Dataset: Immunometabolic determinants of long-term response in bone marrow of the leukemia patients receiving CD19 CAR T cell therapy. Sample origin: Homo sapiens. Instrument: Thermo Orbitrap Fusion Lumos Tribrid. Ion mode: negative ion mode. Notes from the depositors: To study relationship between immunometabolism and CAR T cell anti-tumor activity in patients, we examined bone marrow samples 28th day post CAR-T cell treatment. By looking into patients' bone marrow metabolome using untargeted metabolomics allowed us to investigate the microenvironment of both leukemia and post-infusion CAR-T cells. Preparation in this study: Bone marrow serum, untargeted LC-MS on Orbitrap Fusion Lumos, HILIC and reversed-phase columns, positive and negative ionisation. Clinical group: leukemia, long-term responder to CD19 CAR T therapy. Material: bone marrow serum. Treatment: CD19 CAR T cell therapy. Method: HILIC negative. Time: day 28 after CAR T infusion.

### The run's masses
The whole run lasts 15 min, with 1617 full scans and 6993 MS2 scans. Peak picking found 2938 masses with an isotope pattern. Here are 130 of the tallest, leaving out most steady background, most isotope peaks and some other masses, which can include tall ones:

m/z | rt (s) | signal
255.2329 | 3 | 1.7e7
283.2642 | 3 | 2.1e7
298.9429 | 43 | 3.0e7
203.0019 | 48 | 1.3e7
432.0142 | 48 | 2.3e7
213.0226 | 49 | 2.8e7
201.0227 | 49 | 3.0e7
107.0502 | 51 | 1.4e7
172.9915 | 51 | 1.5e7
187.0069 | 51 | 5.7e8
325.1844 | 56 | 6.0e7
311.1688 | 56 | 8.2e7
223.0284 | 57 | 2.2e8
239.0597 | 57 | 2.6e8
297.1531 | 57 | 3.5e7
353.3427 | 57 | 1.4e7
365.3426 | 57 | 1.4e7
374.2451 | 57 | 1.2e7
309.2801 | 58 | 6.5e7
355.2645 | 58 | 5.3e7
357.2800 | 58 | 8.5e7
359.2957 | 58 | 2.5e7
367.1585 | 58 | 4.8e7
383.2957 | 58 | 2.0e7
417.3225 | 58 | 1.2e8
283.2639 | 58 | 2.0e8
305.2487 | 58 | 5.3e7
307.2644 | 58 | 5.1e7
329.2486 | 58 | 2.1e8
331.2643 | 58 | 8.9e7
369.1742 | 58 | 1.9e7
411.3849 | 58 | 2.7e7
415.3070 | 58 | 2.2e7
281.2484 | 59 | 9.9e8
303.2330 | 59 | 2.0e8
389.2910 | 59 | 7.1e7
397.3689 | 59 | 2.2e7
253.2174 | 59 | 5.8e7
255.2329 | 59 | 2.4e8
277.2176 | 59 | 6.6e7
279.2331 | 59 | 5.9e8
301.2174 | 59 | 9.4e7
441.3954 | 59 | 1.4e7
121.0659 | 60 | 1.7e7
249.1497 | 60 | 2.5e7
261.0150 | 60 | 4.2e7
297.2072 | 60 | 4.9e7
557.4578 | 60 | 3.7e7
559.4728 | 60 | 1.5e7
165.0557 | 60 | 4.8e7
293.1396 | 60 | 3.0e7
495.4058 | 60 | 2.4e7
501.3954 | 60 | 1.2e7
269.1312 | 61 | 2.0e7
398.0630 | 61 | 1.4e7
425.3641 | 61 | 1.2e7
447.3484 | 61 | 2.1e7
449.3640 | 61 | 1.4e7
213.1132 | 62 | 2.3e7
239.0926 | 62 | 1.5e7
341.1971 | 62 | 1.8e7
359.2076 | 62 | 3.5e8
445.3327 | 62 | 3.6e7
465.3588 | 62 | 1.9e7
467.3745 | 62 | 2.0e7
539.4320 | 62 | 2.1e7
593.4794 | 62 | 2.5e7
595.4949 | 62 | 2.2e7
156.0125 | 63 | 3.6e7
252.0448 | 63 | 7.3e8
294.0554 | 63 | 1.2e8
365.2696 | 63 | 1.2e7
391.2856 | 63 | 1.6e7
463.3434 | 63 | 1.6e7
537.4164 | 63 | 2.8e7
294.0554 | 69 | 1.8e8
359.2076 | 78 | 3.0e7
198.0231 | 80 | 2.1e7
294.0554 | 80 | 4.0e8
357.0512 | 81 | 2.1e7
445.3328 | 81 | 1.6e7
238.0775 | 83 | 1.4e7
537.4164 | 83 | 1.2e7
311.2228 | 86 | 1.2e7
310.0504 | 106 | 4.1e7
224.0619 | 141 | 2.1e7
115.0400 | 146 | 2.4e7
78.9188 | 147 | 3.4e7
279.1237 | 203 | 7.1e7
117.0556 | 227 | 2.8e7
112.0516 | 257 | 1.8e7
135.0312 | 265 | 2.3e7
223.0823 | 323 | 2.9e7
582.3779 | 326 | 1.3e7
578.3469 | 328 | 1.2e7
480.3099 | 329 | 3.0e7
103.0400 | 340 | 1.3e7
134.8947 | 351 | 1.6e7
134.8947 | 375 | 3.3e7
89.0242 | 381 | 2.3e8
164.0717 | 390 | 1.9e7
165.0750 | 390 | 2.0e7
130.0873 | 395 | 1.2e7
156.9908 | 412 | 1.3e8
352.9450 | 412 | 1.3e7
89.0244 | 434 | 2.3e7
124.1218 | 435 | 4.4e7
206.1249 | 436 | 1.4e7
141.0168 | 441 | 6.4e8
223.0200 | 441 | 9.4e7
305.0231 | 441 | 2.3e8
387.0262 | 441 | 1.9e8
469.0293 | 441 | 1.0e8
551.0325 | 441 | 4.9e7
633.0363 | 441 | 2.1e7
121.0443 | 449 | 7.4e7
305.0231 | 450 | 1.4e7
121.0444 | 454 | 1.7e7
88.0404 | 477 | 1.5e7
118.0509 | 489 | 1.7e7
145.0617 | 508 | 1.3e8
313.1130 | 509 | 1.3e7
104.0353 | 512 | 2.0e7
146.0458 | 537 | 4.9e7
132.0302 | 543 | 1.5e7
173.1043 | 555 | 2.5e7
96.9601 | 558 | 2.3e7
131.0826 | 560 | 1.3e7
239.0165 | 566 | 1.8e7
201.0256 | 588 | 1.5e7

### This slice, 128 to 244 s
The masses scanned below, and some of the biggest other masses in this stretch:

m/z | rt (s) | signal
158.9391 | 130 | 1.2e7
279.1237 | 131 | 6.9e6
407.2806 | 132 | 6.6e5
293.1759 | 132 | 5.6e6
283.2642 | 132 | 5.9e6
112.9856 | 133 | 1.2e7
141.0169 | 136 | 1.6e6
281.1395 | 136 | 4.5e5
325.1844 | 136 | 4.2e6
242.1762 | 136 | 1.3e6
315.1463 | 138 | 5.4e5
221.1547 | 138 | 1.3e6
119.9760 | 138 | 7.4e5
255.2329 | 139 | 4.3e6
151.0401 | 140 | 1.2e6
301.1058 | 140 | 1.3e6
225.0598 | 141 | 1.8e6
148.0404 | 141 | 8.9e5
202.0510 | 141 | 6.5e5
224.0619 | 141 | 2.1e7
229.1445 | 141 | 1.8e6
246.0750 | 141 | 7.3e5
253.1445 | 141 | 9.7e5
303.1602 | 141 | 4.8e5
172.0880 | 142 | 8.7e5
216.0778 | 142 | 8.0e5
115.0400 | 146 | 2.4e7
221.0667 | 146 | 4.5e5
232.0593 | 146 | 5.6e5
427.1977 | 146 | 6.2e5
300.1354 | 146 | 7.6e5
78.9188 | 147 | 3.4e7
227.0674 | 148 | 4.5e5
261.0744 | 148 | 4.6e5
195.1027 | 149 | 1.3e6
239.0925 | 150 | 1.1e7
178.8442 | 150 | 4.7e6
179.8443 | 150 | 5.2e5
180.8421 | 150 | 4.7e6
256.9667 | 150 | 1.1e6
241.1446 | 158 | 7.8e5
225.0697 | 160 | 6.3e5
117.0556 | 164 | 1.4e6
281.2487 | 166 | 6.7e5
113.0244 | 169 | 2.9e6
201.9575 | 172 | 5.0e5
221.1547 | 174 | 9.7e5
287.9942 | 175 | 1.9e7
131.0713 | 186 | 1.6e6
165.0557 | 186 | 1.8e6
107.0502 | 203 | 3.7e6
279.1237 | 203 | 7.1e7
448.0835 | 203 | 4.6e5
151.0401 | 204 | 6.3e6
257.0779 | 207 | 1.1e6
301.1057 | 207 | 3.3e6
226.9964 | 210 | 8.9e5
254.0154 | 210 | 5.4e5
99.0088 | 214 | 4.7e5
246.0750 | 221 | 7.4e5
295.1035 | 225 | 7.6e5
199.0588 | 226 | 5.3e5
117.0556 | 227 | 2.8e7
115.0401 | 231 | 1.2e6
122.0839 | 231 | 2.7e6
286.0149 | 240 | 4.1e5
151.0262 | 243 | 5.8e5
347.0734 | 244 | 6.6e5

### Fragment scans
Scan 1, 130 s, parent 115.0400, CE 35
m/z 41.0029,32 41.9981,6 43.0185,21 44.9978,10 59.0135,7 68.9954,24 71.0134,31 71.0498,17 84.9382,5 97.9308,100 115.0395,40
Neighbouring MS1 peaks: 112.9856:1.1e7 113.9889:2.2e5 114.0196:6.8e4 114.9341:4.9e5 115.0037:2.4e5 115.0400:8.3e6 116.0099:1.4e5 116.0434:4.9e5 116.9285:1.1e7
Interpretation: The ion is C5H7O3-.

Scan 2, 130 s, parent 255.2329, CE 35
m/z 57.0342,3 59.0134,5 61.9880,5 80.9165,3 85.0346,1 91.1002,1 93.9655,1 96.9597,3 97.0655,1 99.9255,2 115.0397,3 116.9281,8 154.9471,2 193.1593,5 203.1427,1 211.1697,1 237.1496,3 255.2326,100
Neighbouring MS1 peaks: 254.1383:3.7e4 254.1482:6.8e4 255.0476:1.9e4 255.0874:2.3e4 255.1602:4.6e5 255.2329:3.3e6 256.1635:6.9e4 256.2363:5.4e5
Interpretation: The ion is C16H31O2-. This scan alone may not settle the call.

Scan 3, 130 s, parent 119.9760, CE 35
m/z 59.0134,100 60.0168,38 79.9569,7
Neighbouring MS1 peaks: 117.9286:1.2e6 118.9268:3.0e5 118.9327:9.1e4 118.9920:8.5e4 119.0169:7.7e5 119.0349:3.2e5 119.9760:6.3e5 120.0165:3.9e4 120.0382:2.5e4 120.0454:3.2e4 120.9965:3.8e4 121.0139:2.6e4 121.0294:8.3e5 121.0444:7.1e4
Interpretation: Best ion formula, uncertain: C2H2NO3S-. Some main peaks are unassigned, so the spectrum may be mixed.

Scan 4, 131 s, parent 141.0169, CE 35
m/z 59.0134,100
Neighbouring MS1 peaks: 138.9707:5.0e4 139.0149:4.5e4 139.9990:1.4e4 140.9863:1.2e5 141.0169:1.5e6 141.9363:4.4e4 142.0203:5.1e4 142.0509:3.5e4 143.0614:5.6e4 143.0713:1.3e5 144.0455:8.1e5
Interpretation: Best ion formula, uncertain: C4H6NaO4-. Another ion of the same compound would help confirm this. Confidence 0.87.
Peak assignments: 59.0134 = C2H3O2-

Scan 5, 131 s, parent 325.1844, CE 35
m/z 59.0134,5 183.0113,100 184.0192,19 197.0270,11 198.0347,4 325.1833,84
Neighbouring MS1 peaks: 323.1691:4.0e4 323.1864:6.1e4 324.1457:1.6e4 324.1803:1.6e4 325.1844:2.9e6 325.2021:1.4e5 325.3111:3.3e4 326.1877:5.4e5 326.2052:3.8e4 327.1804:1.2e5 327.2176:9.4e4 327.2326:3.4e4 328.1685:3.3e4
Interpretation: Tentatively 4-dodecan-6-ylbenzenesulfonic acid, CCCCCCC(CCCCC)c1ccc(S(=O)(=O)O)cc1 or a related isomer (C18H30O3S, [M-H]-). Confidence 0.52. Likely class: Benzene and substituted derivatives.
Peak assignments: 325.1833 = C18H29O3S- (precursor); 197.0270 = C9H9O3S-; 184.0192 = C8H8O3S-•; 183.0113 = C8H7O3S-; 59.0134 = C2H3O2-

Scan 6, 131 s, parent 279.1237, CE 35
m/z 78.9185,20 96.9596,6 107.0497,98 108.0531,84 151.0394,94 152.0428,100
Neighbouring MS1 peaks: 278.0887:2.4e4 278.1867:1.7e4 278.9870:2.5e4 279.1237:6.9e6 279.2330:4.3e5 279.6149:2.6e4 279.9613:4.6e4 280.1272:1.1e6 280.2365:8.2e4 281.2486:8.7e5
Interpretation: Likely formula C15H20O5 ([M-H]-, ion C15H19O5-). Some main peaks are unassigned, so the spectrum may be mixed.

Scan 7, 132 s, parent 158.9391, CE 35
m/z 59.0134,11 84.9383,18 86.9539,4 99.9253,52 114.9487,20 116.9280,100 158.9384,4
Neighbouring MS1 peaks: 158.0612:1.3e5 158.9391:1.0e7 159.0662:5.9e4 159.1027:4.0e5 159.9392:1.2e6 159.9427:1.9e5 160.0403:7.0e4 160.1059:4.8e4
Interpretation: Reads as inorganic or metal-containing ion. Confidence 0.80.

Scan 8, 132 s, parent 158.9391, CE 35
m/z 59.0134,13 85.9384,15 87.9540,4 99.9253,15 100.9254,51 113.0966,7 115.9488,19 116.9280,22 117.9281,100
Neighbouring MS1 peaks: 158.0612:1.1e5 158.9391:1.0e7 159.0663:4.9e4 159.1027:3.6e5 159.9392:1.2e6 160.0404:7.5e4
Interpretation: Reads as inorganic or metal-containing ion. Confidence 0.80.

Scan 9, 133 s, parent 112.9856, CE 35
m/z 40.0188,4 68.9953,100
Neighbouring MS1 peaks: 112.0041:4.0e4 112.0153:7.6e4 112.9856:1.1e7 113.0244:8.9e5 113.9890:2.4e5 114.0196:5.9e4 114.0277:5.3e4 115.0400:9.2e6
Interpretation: Tentatively Trifluoroacetic acid, O=C(O)C(F)(F)F or a related isomer (C2HF3O2, [M-H]-). Confidence 0.52. Likely class: Carboxylic acids and derivatives.
Structure candidates for C2HF3O2 [M-H]-, most likely first: Trifluoroacetic acid, O=C(O)C(F)(F)F (0.49); other (0.51)
Peak assignments: 68.9953 = CF3-

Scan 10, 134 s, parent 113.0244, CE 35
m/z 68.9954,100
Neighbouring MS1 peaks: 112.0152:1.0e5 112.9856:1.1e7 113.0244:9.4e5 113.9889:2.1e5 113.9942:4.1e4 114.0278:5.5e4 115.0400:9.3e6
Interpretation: Likely formula C5H6O3 ([M-H]-, ion C5H5O3-). Some main peaks are unassigned, so the spectrum may be mixed. The spectrum may be mixed.

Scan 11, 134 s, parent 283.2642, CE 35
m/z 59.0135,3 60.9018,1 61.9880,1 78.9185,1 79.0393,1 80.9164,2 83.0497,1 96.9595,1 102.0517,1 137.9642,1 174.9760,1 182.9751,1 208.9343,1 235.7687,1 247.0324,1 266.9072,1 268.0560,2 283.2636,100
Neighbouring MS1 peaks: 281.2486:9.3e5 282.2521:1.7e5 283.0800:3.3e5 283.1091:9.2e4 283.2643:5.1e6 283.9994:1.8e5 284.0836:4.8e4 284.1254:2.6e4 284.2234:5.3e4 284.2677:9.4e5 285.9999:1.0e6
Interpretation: The ion is C18H35O2-.

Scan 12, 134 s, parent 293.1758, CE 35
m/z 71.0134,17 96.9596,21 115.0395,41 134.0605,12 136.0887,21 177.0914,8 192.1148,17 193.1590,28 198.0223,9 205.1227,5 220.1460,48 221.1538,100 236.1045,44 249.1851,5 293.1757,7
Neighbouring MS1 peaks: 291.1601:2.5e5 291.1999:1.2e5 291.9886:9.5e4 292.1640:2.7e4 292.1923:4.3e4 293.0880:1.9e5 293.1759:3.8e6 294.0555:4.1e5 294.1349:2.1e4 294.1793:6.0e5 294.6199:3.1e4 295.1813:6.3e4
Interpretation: [M-H]- of C17H26O4; probably CC(C)(C)C1=CC(O)(CCC(=O)O)C=C(C(C)(C)C)C1=O or a near isomer. Confidence 0.81. Likely class: Prenol lipids.
Structure candidates for C17H26O4 [M-H]-, most likely first: CC(C)(C)C1=CC(O)(CCC(=O)O)C=C(C(C)(C)C)C1=O (0.47); other (0.53)
Peak assignments: 293.1757 = C17H25O4- (precursor); 249.1851 = C16H25O2-; 236.1045 = C13H16O4-•; 221.1538 = C14H21O2-; 220.1460 = C14H20O2-•; 205.1227 = C13H17O2-; 193.1590 = C13H21O-; 192.1148 = C12H16O2-•; 177.0914 = C11H13O2-; 136.0887 = C9H12O-•; 115.0395 = C5H7O3-; 71.0134 = C3H3O2-

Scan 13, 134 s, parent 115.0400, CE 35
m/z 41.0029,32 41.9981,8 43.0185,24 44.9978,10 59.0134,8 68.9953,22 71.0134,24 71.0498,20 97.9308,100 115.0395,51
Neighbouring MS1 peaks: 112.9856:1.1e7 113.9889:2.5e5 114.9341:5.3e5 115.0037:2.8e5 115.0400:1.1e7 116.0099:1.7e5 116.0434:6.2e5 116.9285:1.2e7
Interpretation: The ion is C5H7O3-.

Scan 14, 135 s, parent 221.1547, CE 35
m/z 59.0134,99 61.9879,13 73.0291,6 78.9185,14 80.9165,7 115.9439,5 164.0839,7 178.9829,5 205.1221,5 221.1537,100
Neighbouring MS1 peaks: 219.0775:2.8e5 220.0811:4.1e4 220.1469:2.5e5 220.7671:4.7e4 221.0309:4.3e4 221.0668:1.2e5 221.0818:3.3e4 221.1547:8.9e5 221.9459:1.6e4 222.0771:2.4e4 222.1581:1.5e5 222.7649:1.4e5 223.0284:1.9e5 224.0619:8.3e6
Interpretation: The ion is C14H21O2-. This scan alone may not settle the call. Confidence 0.96.
Peak assignments: 221.1537 = C14H21O2- (precursor); 205.1221 = C13H17O2-; 73.0291 = C3H5O2-; 59.0134 = C2H3O2-

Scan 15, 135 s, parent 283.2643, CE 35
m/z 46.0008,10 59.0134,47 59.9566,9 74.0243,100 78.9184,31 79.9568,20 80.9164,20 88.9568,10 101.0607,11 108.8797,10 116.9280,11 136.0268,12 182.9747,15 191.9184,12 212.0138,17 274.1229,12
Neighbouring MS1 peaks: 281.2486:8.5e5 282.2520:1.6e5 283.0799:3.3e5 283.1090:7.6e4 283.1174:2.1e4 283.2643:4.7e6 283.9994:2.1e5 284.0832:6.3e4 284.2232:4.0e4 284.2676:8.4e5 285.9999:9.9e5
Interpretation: The ion is C18H35O2-. Some main peaks are unassigned, so the spectrum may be mixed.

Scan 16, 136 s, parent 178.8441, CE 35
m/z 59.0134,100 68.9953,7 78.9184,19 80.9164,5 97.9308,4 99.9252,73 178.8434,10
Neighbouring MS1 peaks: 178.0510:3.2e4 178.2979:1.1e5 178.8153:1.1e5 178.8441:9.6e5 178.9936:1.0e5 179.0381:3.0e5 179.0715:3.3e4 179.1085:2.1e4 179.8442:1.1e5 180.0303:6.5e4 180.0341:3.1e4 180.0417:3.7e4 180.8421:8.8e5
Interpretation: Reads as inorganic or metal-containing ion. Confidence 0.80.

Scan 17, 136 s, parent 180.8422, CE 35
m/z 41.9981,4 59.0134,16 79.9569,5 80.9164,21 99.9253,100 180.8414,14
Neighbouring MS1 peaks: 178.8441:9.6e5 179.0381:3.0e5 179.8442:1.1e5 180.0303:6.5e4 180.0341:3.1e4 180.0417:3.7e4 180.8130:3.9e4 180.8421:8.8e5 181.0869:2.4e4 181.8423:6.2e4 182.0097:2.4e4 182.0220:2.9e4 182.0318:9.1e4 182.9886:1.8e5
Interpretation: Reads as inorganic or metal-containing ion. Confidence 0.80.

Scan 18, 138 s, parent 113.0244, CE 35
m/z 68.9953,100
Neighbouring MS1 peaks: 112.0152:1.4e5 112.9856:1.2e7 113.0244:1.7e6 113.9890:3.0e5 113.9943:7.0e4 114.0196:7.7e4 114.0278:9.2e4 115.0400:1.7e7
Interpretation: Likely formula C5H6O3 ([M-H]-, ion C5H5O3-). Some main peaks are unassigned, so the spectrum may be mixed. The spectrum may be mixed.

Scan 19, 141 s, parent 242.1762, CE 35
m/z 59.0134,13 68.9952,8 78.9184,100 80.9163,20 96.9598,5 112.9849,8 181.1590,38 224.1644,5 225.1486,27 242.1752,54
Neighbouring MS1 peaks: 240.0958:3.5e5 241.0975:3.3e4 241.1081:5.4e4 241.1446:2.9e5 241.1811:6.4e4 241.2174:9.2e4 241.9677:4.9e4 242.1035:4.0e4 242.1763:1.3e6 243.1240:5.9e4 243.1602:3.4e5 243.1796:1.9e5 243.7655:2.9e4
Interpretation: Likely formula C13H25NO3 ([M-H]-, ion C13H24NO3-).

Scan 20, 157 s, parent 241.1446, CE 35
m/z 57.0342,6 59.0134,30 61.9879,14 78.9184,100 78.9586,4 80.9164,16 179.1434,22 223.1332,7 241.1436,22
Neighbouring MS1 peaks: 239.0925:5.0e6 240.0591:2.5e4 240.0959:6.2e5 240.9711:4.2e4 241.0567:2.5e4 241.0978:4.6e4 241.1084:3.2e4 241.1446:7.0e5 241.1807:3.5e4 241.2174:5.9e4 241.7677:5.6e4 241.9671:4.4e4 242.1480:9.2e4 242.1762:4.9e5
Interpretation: The ion is C13H21O4-. Some main peaks are unassigned, so the spectrum may be mixed.

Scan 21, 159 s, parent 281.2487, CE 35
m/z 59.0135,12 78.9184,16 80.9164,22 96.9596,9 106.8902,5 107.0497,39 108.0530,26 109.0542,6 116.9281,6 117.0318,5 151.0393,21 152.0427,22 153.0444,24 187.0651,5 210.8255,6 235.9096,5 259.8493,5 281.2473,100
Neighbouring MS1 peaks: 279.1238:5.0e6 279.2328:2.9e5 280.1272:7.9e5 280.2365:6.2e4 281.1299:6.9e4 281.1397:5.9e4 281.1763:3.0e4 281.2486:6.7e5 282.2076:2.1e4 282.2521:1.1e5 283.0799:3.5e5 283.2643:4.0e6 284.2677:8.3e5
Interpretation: A weak lead: FA 18:1, C18H34O2, [M-H]-.

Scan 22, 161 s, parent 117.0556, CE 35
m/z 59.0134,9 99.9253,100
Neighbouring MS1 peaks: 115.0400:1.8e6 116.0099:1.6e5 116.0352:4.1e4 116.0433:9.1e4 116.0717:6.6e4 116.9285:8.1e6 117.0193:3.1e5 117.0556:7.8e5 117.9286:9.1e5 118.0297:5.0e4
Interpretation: The ion is C5H9O3-. Another ion of the same compound would help confirm this. Some main peaks are unassigned, so the spectrum may be mixed. The spectrum may be mixed.

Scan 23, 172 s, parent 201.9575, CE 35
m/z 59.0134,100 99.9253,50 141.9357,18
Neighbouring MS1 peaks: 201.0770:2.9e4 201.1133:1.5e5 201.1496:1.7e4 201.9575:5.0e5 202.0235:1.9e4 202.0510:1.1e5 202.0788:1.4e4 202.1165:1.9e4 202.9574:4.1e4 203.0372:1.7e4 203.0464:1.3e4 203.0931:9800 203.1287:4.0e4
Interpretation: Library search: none. No confident formula. Precursor loses C2H4O2 to 141.9357.

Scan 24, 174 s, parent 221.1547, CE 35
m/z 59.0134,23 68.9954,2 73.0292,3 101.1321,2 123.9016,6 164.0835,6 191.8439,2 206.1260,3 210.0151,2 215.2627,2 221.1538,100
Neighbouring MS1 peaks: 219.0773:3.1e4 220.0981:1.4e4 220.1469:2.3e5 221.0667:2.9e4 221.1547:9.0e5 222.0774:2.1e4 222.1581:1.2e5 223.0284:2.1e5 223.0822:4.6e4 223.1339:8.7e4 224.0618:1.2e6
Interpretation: Likely formula C14H22O2 ([M-H]-, ion C14H21O2-). This scan alone may not settle the call. Confidence 0.80.
Structure candidates for C14H22O2 [M-H]-, most likely first: Rishitin, C=C(C)C1CCC2=C(C1)C(C)C(O)C(O)C2 (0.10); other (0.90)
Peak assignments: 221.1538 = C14H21O2- (precursor); 164.0835 = C10H12O2-•; 101.1321 = C7H17-; 73.0292 = C3H5O2-; 59.0134 = C2H3O2-

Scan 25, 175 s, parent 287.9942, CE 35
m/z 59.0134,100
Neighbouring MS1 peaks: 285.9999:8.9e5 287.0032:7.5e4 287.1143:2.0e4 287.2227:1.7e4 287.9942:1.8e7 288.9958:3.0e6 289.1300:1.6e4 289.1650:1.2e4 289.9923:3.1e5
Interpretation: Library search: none. Formula candidates: C8H8N3O5P2- 0.44. By mass alone: 59.0134 C2H3O2-.

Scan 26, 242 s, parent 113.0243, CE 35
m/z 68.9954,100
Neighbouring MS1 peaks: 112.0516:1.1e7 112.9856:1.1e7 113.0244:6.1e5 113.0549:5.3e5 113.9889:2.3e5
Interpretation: Likely formula C5H6O3 ([M-H]-, ion C5H5O3-). Some main peaks are unassigned, so the spectrum may be mixed. The spectrum may be mixed.

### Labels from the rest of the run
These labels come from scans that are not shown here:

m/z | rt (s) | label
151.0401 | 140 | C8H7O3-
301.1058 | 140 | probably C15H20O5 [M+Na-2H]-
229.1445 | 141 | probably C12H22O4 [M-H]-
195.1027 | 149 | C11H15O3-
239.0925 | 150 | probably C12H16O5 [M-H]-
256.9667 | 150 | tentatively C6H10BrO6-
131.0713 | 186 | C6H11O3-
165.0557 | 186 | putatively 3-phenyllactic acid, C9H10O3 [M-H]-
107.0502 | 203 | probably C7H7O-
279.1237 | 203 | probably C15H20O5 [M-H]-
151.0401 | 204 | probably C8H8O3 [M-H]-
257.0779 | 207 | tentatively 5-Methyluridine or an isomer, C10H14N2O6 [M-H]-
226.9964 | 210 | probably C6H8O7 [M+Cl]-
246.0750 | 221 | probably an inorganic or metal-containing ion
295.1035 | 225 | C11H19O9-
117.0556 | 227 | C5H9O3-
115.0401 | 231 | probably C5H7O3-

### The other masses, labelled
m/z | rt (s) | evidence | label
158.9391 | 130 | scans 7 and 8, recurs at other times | probably an inorganic or metal-containing ion (perhaps background, or a peak's tail)
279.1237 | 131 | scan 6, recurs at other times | probably C15H20O5 [M-H]- (the spectrum may be mixed) (perhaps background, or a peak's tail)
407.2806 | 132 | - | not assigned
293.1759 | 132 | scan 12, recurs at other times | likely CC(C)(C)C1=CC(O)(CCC(=O)O)C=C(C(C)(C)C)C1=O or an isomer, C17H26O4 [M-H]-, usually a lab contaminant (perhaps background, or a peak's tail)
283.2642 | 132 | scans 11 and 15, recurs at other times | probably C18H35O2- (perhaps background, or a peak's tail)
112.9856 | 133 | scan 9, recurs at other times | tentatively Trifluoroacetic acid or an isomer, C2HF3O2 [M-H]-, usually a lab contaminant (perhaps background, or a peak's tail)
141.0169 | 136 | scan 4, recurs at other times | tentatively C4H6NaO4- (perhaps background, or a peak's tail)
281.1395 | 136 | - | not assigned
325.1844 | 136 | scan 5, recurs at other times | tentatively 4-dodecan-6-ylbenzenesulfonic acid or an isomer, C18H30O3S [M-H]-, usually a lab contaminant (perhaps background, or a peak's tail)
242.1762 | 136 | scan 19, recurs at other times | probably C13H25NO3 [M-H]- (perhaps background, or a peak's tail)
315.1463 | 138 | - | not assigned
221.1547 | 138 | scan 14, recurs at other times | probably C14H21O2- (perhaps background, or a peak's tail)
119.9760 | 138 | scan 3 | tentatively C2H2NO3S- (the spectrum may be mixed)
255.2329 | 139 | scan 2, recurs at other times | probably C16H31O2- (perhaps background, or a peak's tail)
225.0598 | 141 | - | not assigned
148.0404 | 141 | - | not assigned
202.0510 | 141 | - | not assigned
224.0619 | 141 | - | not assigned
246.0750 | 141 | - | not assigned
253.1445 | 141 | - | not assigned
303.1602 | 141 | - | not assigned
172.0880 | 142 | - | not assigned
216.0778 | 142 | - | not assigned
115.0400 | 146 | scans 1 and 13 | probably C5H7O3-
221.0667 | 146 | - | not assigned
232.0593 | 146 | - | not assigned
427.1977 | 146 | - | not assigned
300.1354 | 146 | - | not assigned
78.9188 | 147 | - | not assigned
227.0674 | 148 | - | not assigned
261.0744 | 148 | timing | probably [M+Na-2H]- of the molecule that gives 239.0925 (C12H16O5)
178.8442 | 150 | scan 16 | probably an inorganic or metal-containing ion
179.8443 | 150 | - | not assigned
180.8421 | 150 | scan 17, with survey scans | probably an isotope peak of 178.8442
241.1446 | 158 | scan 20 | probably C13H21O4- (the spectrum may be mixed)
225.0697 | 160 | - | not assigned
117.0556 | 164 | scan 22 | probably C5H9O3- (the spectrum may be mixed)
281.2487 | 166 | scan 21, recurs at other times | tentatively FA 18:1, C18H34O2 [M-H]- (perhaps background, or a peak's tail)
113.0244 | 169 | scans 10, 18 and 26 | probably C5H6O3 [M-H]- (the spectrum may be mixed)
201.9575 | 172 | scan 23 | not assigned
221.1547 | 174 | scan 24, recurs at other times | probably C14H22O2 [M-H]- (perhaps background, or a peak's tail)
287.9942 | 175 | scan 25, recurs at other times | not assigned (perhaps background, or a peak's tail)
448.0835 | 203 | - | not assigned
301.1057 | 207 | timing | probably [M+Na-2H]- of the molecule that gives 279.1237 (C15H20O5)
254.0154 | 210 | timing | probably [M+NO3]- of the molecule that gives 226.9964 (C6H8O7)
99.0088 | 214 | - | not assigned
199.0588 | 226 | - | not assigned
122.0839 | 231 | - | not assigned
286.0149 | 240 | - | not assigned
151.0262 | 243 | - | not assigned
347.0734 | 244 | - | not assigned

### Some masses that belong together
- At 150 s, 2 masses probably come from one molecule, C12H16O5: 239.0925 [M-H]- and 261.0744 [M+Na-2H]-.
- At 203 s, 2 masses probably come from one molecule, C15H20O5: 279.1237 [M-H]- and 301.1057 [M+Na-2H]-.
- At 210 s, 2 masses probably come from one molecule, C6H8O7: 226.9964 [M+Cl]- and 254.0154 [M+NO3]-.